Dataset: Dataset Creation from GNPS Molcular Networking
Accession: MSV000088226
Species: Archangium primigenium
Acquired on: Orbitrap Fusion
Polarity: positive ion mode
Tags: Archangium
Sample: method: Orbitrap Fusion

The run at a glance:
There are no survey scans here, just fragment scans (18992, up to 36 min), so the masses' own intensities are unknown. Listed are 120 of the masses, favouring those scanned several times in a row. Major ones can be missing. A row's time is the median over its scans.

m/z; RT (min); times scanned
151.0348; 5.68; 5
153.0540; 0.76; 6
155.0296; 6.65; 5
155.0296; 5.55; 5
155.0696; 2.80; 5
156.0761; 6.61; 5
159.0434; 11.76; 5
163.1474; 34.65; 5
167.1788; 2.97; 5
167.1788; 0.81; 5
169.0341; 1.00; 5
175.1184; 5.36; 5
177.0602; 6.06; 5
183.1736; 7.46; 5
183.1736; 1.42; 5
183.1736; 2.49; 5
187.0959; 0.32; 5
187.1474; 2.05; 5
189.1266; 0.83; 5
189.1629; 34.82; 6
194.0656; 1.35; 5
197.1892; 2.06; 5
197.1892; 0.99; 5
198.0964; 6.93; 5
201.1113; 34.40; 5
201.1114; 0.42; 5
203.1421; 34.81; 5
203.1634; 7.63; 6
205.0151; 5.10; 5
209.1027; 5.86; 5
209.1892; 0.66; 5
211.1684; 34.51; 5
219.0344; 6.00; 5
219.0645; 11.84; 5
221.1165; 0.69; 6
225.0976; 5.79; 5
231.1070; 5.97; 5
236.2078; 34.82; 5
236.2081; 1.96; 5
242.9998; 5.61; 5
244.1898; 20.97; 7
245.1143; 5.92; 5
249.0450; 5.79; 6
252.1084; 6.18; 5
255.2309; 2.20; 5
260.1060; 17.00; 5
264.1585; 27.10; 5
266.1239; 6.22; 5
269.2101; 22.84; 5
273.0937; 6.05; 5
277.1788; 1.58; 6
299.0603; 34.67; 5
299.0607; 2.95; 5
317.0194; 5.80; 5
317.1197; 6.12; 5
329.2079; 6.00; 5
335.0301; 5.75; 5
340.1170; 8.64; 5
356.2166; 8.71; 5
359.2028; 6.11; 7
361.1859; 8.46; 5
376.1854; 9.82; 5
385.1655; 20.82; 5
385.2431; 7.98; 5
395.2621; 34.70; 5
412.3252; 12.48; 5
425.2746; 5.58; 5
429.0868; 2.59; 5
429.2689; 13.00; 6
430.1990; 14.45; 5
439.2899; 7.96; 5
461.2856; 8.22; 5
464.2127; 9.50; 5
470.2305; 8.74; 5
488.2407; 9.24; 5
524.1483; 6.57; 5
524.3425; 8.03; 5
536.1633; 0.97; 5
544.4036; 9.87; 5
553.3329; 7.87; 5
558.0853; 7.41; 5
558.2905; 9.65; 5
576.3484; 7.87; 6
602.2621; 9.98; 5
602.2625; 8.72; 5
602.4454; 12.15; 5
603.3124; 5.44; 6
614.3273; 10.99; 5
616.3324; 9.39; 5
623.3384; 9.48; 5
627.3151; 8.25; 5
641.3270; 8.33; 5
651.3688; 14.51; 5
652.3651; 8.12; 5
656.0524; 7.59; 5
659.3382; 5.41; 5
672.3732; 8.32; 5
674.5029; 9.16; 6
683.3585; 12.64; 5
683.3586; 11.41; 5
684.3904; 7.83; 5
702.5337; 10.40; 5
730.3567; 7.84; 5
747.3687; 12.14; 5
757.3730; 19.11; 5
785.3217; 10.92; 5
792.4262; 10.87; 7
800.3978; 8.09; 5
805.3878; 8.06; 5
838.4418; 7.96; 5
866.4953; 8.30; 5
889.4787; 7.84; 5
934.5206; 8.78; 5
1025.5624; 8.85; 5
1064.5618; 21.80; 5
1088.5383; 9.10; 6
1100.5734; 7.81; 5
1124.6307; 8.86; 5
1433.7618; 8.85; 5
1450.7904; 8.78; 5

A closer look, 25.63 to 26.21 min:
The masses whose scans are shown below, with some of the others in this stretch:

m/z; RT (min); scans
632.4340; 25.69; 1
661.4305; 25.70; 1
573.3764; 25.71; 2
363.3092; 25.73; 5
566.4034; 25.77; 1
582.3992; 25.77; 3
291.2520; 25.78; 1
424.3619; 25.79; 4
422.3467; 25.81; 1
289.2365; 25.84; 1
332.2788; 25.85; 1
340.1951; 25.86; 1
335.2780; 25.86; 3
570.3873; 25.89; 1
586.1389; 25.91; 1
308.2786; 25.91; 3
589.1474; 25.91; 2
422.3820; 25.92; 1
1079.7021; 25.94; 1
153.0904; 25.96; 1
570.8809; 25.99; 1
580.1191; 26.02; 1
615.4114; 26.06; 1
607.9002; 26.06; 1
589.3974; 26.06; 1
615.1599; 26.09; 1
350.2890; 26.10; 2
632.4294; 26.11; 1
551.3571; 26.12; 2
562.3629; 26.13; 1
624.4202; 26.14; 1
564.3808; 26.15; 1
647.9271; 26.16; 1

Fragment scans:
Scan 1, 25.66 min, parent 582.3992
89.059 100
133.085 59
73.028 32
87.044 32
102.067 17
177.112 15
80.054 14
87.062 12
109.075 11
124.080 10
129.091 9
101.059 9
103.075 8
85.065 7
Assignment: Fragments with one fitting formula: 133.085 C6H13O3+, 129.091 C7H13O2+, 103.075 C5H11O2+, 101.059 C5H9O2+, 89.059 C4H9O2+, 87.044 C4H7O2+, 85.065 C5H9O+, 73.028 C3H5O2+. Often a marker: 133.085 (polyethylene glycol unit), 89.059 (polyethylene glycol unit); isomers are possible. Ranked ion formulas (unconfirmed): C32H56NO8+, score 0.09. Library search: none.

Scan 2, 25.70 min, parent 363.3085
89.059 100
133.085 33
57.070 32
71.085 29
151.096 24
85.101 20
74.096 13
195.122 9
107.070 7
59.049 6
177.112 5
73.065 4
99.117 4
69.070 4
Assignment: [M+H]+ of C20H42O5; a weak lead is 2-[2-[2-[2-(5-methylundecoxy)ethoxy]ethoxy]ethoxy]ethanol, CCCCCCC(C)CCCCOCCOCCOCCOCCO or something close to it. Confidence 0.52.
Peaks: 195.122 = C8H19O5+; 151.096 = C6H15O4+; 107.070 = C4H11O3+; 85.101 = C6H13+; 73.065 = C4H9O+; 71.085 = C5H11+; 59.049 = C3H7O+; 57.070 = C4H9+

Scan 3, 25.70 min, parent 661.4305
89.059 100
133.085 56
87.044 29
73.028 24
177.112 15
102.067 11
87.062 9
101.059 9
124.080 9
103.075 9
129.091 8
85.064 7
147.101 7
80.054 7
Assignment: Fragments with one fitting formula: 147.101 C7H15O3+, 133.085 C6H13O3+, 129.091 C7H13O2+, 103.075 C5H11O2+, 101.059 C5H9O2+, 89.059 C4H9O2+, 87.044 C4H7O2+, 85.064 C5H9O+, 73.028 C3H5O2+. Often a marker: 133.085 (polyethylene glycol unit), 89.059 (polyethylene glycol unit); isomers are possible. Ranked ion formulas (unconfirmed): C38H61O9+, score 0.10. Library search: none.

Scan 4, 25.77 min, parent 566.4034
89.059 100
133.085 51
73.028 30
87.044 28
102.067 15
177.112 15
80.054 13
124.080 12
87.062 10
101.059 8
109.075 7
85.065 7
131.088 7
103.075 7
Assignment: Ranked ion formulas (unconfirmed): C32H56NO7+, score 0.57. If C32H56NO7+: peaks explained: 103.075 C5H11O2+, 101.059 C5H9O2+, 87.044 C4H7O2+, 85.065 C5H9O+, 73.028 C3H5O2+. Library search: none.

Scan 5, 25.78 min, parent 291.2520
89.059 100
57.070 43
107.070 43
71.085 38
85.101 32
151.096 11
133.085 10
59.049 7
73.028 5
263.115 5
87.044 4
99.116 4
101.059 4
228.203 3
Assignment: [M+H]+ of C16H34O4; a weak lead is 2-[2-(2-decoxyethoxy)ethoxy]ethanol, CCCCCCCCCCOCCOCCOCCO or something close to it. Confidence 0.55. Class: Organooxygen compounds.
Peaks: 151.096 = C6H15O4+; 107.070 = C4H11O3+; 85.101 = C6H13+; 73.028 = C3H5O2+; 71.085 = C5H11+; 59.049 = C3H7O+; 57.070 = C4H9+

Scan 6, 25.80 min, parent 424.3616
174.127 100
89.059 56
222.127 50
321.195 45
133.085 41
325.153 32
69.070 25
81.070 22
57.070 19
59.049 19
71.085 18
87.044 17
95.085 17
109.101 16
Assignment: Best ion formula, uncertain: C22H50NO6+. This scan alone may not settle the call. Confidence 0.80.
Peaks: 174.127 = C12H16N+; 109.101 = C8H13+; 95.085 = C7H11+; 87.044 = C4H7O2+; 81.070 = C6H9+; 71.085 = C5H11+; 69.070 = C5H9+; 59.049 = C3H7O+; 57.070 = C4H9+

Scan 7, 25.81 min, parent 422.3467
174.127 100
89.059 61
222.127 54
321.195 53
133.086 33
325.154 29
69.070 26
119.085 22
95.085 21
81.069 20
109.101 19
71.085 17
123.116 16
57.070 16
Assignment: Fragments with one fitting formula: 174.127 C12H16N+, 133.086 C6H13O3+, 123.116 C9H15+, 119.085 C9H11+, 109.101 C8H13+, 95.085 C7H11+, 89.059 C4H9O2+, 81.069 C6H9+, 71.085 C5H11+, 69.070 C5H9+, 57.070 C4H9+. Often a marker: 133.086 (polyethylene glycol unit), 89.059 (polyethylene glycol unit); isomers are possible. Ranked ion formulas (unconfirmed): C22H48NO6+, score 0.26. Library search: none.

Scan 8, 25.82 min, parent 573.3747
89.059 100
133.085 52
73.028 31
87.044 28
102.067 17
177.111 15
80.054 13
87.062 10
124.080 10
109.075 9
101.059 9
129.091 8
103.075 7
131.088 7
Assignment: Fragments with one fitting formula: 133.085 C6H13O3+, 129.091 C7H13O2+, 103.075 C5H11O2+, 101.059 C5H9O2+, 89.059 C4H9O2+, 87.044 C4H7O2+, 73.028 C3H5O2+. Often a marker: 133.085 (polyethylene glycol unit), 89.059 (polyethylene glycol unit); isomers are possible. Ranked ion formulas (unconfirmed): C34H53O7+, score 0.17. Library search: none.

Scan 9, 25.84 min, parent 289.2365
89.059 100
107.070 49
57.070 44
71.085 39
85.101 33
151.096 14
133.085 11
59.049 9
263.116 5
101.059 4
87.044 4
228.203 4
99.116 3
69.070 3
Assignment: Likely formula C16H32O4 ([M+H]+, ion C16H33O4+). Confidence 0.79.
Ranked candidates: CCCCCCCCOCCOCCOCCOCCO as [M+H-H2O]+, p=17%; CCCCCCCCC=COCCOCCOCCO as [M+H]+ (in silico), p=12%; not listed, p=71%
Peaks: 151.096 = C6H15O4+; 107.070 = C4H11O3+; 101.059 = C5H9O2+; 87.044 = C4H7O2+; 85.101 = C6H13+; 71.085 = C5H11+; 59.049 = C3H7O+; 57.070 = C4H9+

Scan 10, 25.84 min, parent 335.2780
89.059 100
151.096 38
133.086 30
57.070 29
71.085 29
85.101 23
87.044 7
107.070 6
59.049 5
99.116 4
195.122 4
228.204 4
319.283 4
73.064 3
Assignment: [M+H]+ of C18H38O5; a weak lead is 2-[2-[2-(2-decoxyethoxy)ethoxy]ethoxy]ethanol, CCCCCCCCCCOCCOCCOCCOCCO or something close to it. Confidence 0.68. Class: Organooxygen compounds.
Peaks: 151.096 = C6H15O4+; 107.070 = C4H11O3+; 99.116 = C7H15+; 87.044 = C4H7O2+; 85.101 = C6H13+; 71.085 = C5H11+; 59.049 = C3H7O+; 57.070 = C4H9+

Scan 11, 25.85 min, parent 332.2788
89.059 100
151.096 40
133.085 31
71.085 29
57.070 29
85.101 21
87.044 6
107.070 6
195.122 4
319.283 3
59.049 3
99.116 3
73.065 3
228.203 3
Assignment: Best ion formula, uncertain: C18H38NO4+. This ion alone may not settle the call. Confidence 0.78.
Peaks: 151.096 = C6H15O4+; 107.070 = C4H11O3+; 87.044 = C4H7O2+; 85.101 = C6H13+; 71.085 = C5H11+; 57.070 = C4H9+

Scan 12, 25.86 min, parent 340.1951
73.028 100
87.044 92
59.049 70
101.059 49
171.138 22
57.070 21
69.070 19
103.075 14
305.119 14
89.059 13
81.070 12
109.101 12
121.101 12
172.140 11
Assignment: Likely formula C14H26O8 ([M+NH4]+, ion C14H30NO8+). Confidence 0.86.
Peaks: 171.138 = C10H19O2+; 121.101 = C9H13+; 109.101 = C8H13+; 103.075 = C5H11O2+; 101.059 = C5H9O2+; 89.059 = C4H9O2+; 87.044 = C4H7O2+; 81.070 = C6H9+; 73.028 = C3H5O2+; 69.070 = C5H9+; 59.049 = C3H7O+; 57.070 = C4H9+

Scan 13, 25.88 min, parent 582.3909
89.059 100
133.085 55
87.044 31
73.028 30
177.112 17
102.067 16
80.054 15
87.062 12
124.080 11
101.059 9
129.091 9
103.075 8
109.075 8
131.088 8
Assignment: Fragments with one fitting formula: 133.085 C6H13O3+, 129.091 C7H13O2+, 103.075 C5H11O2+, 101.059 C5H9O2+, 89.059 C4H9O2+, 87.044 C4H7O2+, 73.028 C3H5O2+. Often a marker: 133.085 (polyethylene glycol unit), 89.059 (polyethylene glycol unit); isomers are possible. No formula scored well. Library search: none.

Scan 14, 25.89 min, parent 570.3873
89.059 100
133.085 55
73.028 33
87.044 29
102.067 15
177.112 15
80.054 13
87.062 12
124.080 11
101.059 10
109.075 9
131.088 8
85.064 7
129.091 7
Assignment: Fragments with one fitting formula: 133.085 C6H13O3+, 129.091 C7H13O2+, 101.059 C5H9O2+, 89.059 C4H9O2+, 87.044 C4H7O2+, 85.064 C5H9O+, 73.028 C3H5O2+. Often a marker: 133.085 (polyethylene glycol unit), 89.059 (polyethylene glycol unit); isomers are possible. No formula scored well. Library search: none.

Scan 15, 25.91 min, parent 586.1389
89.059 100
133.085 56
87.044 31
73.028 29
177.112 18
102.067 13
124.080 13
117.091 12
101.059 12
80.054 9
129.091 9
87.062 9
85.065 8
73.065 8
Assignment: Fragments with one fitting formula: 133.085 C6H13O3+, 129.091 C7H13O2+, 117.091 C6H13O2+, 101.059 C5H9O2+, 89.059 C4H9O2+, 87.044 C4H7O2+, 85.065 C5H9O+, 73.065 C4H9O+, 73.028 C3H5O2+. Often a marker: 133.085 (polyethylene glycol unit), 89.059 (polyethylene glycol unit); isomers are possible. No formula scored well. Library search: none.

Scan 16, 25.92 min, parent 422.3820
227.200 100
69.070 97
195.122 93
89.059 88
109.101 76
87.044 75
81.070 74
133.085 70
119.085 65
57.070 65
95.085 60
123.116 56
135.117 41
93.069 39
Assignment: Best ion formula, uncertain: C23H52NO5+. The call may need more than this one scan. Confidence 0.50.
Peaks: 227.200 = C14H27O2+; 195.122 = C8H19O5+; 135.117 = C10H15+; 123.116 = C9H15+; 119.085 = C9H11+; 109.101 = C8H13+; 95.085 = C7H11+; 93.069 = C7H9+; 87.044 = C4H7O2+; 81.070 = C6H9+; 69.070 = C5H9+; 57.070 = C4H9+

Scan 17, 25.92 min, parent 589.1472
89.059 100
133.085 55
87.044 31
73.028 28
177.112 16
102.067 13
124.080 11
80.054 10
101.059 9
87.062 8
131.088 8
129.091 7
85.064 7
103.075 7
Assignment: Ranked ion formulas (unconfirmed): C35H25O9+, score 0.54. If C35H25O9+: assigned product ions: 101.059 C5H9O2+, 87.044 C4H7O2+, 85.064 C5H9O+, 73.028 C3H5O2+. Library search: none.

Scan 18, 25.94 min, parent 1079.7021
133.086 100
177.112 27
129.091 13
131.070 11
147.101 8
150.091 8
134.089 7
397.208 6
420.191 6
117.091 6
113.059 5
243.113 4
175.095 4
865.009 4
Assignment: Fragments with one fitting formula: 150.091 C9H12NO+, 147.101 C7H15O3+, 133.086 C6H13O3+, 131.070 C6H11O3+, 129.091 C7H13O2+, 117.091 C6H13O2+, 113.059 C6H9O2+. Often a marker: 133.086 (polyethylene glycol unit); isomers are possible. No formula scored well. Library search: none.

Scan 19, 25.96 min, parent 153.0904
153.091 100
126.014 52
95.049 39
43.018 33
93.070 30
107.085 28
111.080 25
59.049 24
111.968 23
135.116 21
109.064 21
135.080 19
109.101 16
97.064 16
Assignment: Likely formula C9H12O2 ([M+H]+, ion C9H13O2+). Confidence 0.94.
Peaks: 153.091 = C9H13O2+ (precursor); 135.080 = C9H11O+ loss of H2O; 111.080 = C7H11O+ loss of C2H2O; 109.101 = C8H13+ loss of CO2; 109.064 = C7H9O+ loss of C2H4O; 107.085 = C8H11+ loss of CH2O2; 97.064 = C6H9O+ loss of C3H4O; 95.049 = C6H7O+ loss of C3H6O; 93.070 = C7H9+ loss of C2H4O2; 59.049 = C3H7O+ loss of C6H6O; 43.018 = C2H3O+

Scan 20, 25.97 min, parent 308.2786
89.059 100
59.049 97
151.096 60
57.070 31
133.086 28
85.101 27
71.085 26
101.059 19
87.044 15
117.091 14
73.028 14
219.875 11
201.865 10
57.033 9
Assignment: [M+NH4]+ of C16H34O4; a weak lead is 2-[2-(2-decoxyethoxy)ethoxy]ethanol, CCCCCCCCCCOCCOCCOCCO or something close to it. Confidence 0.51.
Ranked candidates for C16H34O4 [M+NH4]+: 2-[2-(2-decoxyethoxy)ethoxy]ethanol, CCCCCCCCCCOCCOCCOCCO, p=14%; not listed, p=86%
Peaks: 151.096 = C6H15O4+; 117.091 = C6H13O2+; 101.059 = C5H9O2+; 87.044 = C4H7O2+; 85.101 = C6H13+; 73.028 = C3H5O2+; 71.085 = C5H11+; 59.049 = C3H7O+; 57.070 = C4H9+; 57.033 = C3H5O+

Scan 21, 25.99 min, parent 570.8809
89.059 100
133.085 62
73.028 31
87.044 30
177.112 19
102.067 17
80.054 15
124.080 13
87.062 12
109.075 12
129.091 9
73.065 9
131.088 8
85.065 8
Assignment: Fragments with one fitting formula: 133.085 C6H13O3+, 129.091 C7H13O2+, 89.059 C4H9O2+, 87.044 C4H7O2+, 85.065 C5H9O+, 73.065 C4H9O+, 73.028 C3H5O2+. Often a marker: 133.085 (polyethylene glycol unit), 89.059 (polyethylene glycol unit); isomers are possible. No formula scored well. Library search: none.

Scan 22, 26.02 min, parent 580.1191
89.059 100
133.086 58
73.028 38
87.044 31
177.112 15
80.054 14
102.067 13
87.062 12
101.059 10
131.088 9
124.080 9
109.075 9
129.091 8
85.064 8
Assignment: Fragments with one fitting formula: 133.086 C6H13O3+, 129.091 C7H13O2+, 101.059 C5H9O2+, 89.059 C4H9O2+, 87.044 C4H7O2+, 85.064 C5H9O+, 73.028 C3H5O2+. Often a marker: 133.086 (polyethylene glycol unit), 89.059 (polyethylene glycol unit); isomers are possible. Ranked ion formulas (unconfirmed): C30H23NNaO10+, score 0.18. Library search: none.

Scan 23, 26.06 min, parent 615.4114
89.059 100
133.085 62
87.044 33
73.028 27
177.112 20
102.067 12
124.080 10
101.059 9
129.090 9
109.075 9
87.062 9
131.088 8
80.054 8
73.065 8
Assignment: Fragments with one fitting formula: 133.085 C6H13O3+, 129.090 C7H13O2+, 101.059 C5H9O2+, 89.059 C4H9O2+, 87.044 C4H7O2+, 73.065 C4H9O+, 73.028 C3H5O2+. Often a marker: 133.085 (polyethylene glycol unit), 89.059 (polyethylene glycol unit); isomers are possible. No formula scored well. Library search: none.

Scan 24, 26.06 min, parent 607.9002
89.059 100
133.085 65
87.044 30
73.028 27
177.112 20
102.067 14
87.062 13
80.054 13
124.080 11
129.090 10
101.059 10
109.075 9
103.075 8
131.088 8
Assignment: Fragments with one fitting formula: 133.085 C6H13O3+, 129.090 C7H13O2+, 103.075 C5H11O2+, 101.059 C5H9O2+, 89.059 C4H9O2+, 87.044 C4H7O2+, 73.028 C3H5O2+. Often a marker: 133.085 (polyethylene glycol unit), 89.059 (polyethylene glycol unit); isomers are possible. No formula scored well. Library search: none.

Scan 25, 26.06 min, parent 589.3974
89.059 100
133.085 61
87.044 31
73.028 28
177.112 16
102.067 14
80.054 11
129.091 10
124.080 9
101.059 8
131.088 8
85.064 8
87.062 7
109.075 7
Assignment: Fragments with one fitting formula: 133.085 C6H13O3+, 129.091 C7H13O2+, 101.059 C5H9O2+, 89.059 C4H9O2+, 87.044 C4H7O2+, 85.064 C5H9O+, 73.028 C3H5O2+. Often a marker: 133.085 (polyethylene glycol unit), 89.059 (polyethylene glycol unit); isomers are possible. No formula scored well. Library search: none.

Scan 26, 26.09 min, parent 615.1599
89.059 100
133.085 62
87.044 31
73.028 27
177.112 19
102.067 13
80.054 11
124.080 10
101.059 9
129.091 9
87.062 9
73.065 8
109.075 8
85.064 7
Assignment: Fragments with one fitting formula: 133.085 C6H13O3+, 129.091 C7H13O2+, 101.059 C5H9O2+, 89.059 C4H9O2+, 87.044 C4H7O2+, 85.064 C5H9O+, 73.065 C4H9O+, 73.028 C3H5O2+. Often a marker: 133.085 (polyethylene glycol unit), 89.059 (polyethylene glycol unit); isomers are possible. Ranked ion formulas (unconfirmed): C35H28NaO9+, score 0.16. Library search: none.

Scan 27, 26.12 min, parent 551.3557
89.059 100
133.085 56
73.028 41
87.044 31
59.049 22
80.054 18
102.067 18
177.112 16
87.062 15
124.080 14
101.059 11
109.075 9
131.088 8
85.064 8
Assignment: Ranked ion formulas (unconfirmed): C31H51O8+, score 0.53. Top candidate: [M+H]+ of C31H50O8. If C31H51O8+: fragments: 101.059 C5H9O2+, 87.044 C4H7O2+, 85.064 C5H9O+, 73.028 C3H5O2+, 59.049 C3H7O+. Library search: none.

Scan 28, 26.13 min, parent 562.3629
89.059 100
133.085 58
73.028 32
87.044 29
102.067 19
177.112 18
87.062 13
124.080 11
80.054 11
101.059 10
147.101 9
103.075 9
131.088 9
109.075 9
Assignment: Fragments with one fitting formula: 147.101 C7H15O3+, 133.085 C6H13O3+, 103.075 C5H11O2+, 101.059 C5H9O2+, 89.059 C4H9O2+, 87.044 C4H7O2+, 73.028 C3H5O2+. Often a marker: 133.085 (polyethylene glycol unit), 89.059 (polyethylene glycol unit); isomers are possible. No formula scored well. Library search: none.

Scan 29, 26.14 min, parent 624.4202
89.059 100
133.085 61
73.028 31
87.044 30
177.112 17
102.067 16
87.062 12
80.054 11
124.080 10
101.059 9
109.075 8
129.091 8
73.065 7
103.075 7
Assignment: Fragments with one fitting formula: 133.085 C6H13O3+, 129.091 C7H13O2+, 103.075 C5H11O2+, 101.059 C5H9O2+, 89.059 C4H9O2+, 87.044 C4H7O2+, 73.065 C4H9O+, 73.028 C3H5O2+. Often a marker: 133.085 (polyethylene glycol unit), 89.059 (polyethylene glycol unit); isomers are possible. Ranked ion formulas (unconfirmed): C31H63NO9P+, score 0.24; C33H58N3O8+, score 0.20. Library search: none.

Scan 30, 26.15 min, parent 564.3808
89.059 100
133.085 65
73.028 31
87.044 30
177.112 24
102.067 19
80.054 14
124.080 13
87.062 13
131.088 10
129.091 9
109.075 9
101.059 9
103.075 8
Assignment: Fragments with one fitting formula: 133.085 C6H13O3+, 129.091 C7H13O2+, 103.075 C5H11O2+, 101.059 C5H9O2+, 89.059 C4H9O2+, 87.044 C4H7O2+, 73.028 C3H5O2+. Often a marker: 133.085 (polyethylene glycol unit), 89.059 (polyethylene glycol unit); isomers are possible. No formula scored well. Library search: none.

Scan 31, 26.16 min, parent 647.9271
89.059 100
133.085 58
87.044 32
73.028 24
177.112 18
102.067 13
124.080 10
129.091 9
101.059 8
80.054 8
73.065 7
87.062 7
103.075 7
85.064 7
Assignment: Fragments with one fitting formula: 133.085 C6H13O3+, 129.091 C7H13O2+, 103.075 C5H11O2+, 101.059 C5H9O2+, 89.059 C4H9O2+, 87.044 C4H7O2+, 85.064 C5H9O+, 73.065 C4H9O+, 73.028 C3H5O2+. Often a marker: 133.085 (polyethylene glycol unit), 89.059 (polyethylene glycol unit); isomers are possible. No formula scored well. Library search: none.

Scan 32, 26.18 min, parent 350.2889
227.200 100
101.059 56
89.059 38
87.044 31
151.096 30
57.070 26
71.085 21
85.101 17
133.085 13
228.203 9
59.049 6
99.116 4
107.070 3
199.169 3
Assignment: Likely formula C18H36O5 ([M+NH4]+, ion C18H40NO5+). Confidence 0.91.
Ranked candidates for C18H36O5 [M+NH4]+: 2-[2-(2-hydroxyethoxy)ethoxy]ethyl dodecanoate, CCCCCCCCCCCC(=O)OCCOCCOCCO, p=23%; not listed, p=77%
Peaks: 151.096 = C6H15O4+; 101.059 = C5H9O2+; 87.044 = C4H7O2+; 85.101 = C6H13+; 71.085 = C5H11+; 59.049 = C3H7O+; 57.070 = C4H9+

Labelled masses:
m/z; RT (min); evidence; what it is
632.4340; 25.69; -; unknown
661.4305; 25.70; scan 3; unknown
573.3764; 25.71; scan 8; unknown
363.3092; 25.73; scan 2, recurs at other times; tentatively 2-[2-[2-[2-(5-methylundecoxy)ethoxy]ethoxy]ethoxy]ethanol or an isomer, C20H42O5 [M+H]+, usually a lab contaminant (perhaps background, or a peak's tail)
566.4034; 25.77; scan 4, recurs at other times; unknown (perhaps background, or a peak's tail)
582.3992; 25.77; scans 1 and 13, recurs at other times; unknown (perhaps background, or a peak's tail)
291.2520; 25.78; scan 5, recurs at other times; tentatively 2-[2-(2-decoxyethoxy)ethoxy]ethanol or an isomer, C16H34O4 [M+H]+, usually a lab contaminant (perhaps background, or a peak's tail)
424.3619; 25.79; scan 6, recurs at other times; tentatively C22H50NO6+ (perhaps background, or a peak's tail)
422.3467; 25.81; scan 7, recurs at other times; unknown (perhaps background, or a peak's tail)
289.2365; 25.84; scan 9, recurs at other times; probably C16H32O4 [M+H]+ (perhaps background, or a peak's tail)
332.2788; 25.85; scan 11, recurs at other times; tentatively C18H38NO4+ (perhaps background, or a peak's tail)
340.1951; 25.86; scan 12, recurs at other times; probably C14H26O8 [M+NH4]+ (perhaps background, or a peak's tail)
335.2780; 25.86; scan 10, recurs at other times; tentatively 2-[2-[2-(2-decoxyethoxy)ethoxy]ethoxy]ethanol or an isomer, C18H38O5 [M+H]+, usually a lab contaminant (perhaps background, or a peak's tail)
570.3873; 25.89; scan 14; unknown
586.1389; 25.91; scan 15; unknown
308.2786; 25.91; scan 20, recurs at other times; tentatively 2-[2-(2-decoxyethoxy)ethoxy]ethanol or an isomer, C16H34O4 [M+NH4]+, usually a lab contaminant (perhaps background, or a peak's tail)
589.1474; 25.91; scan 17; unknown
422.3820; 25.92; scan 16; tentatively C23H52NO5+
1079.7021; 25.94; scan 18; unknown
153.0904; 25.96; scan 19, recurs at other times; probably C9H12O2 [M+H]+ (perhaps background, or a peak's tail)
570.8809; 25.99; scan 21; unknown
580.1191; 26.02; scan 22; unknown
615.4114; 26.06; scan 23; unknown
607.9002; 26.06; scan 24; unknown
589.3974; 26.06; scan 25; unknown
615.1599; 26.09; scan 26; unknown
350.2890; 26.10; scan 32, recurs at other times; probably C18H36O5 [M+NH4]+ (perhaps background, or a peak's tail)
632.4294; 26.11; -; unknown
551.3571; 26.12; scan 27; unknown
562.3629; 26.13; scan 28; unknown
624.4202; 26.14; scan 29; unknown
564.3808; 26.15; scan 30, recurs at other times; unknown (perhaps background, or a peak's tail)
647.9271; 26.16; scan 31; unknown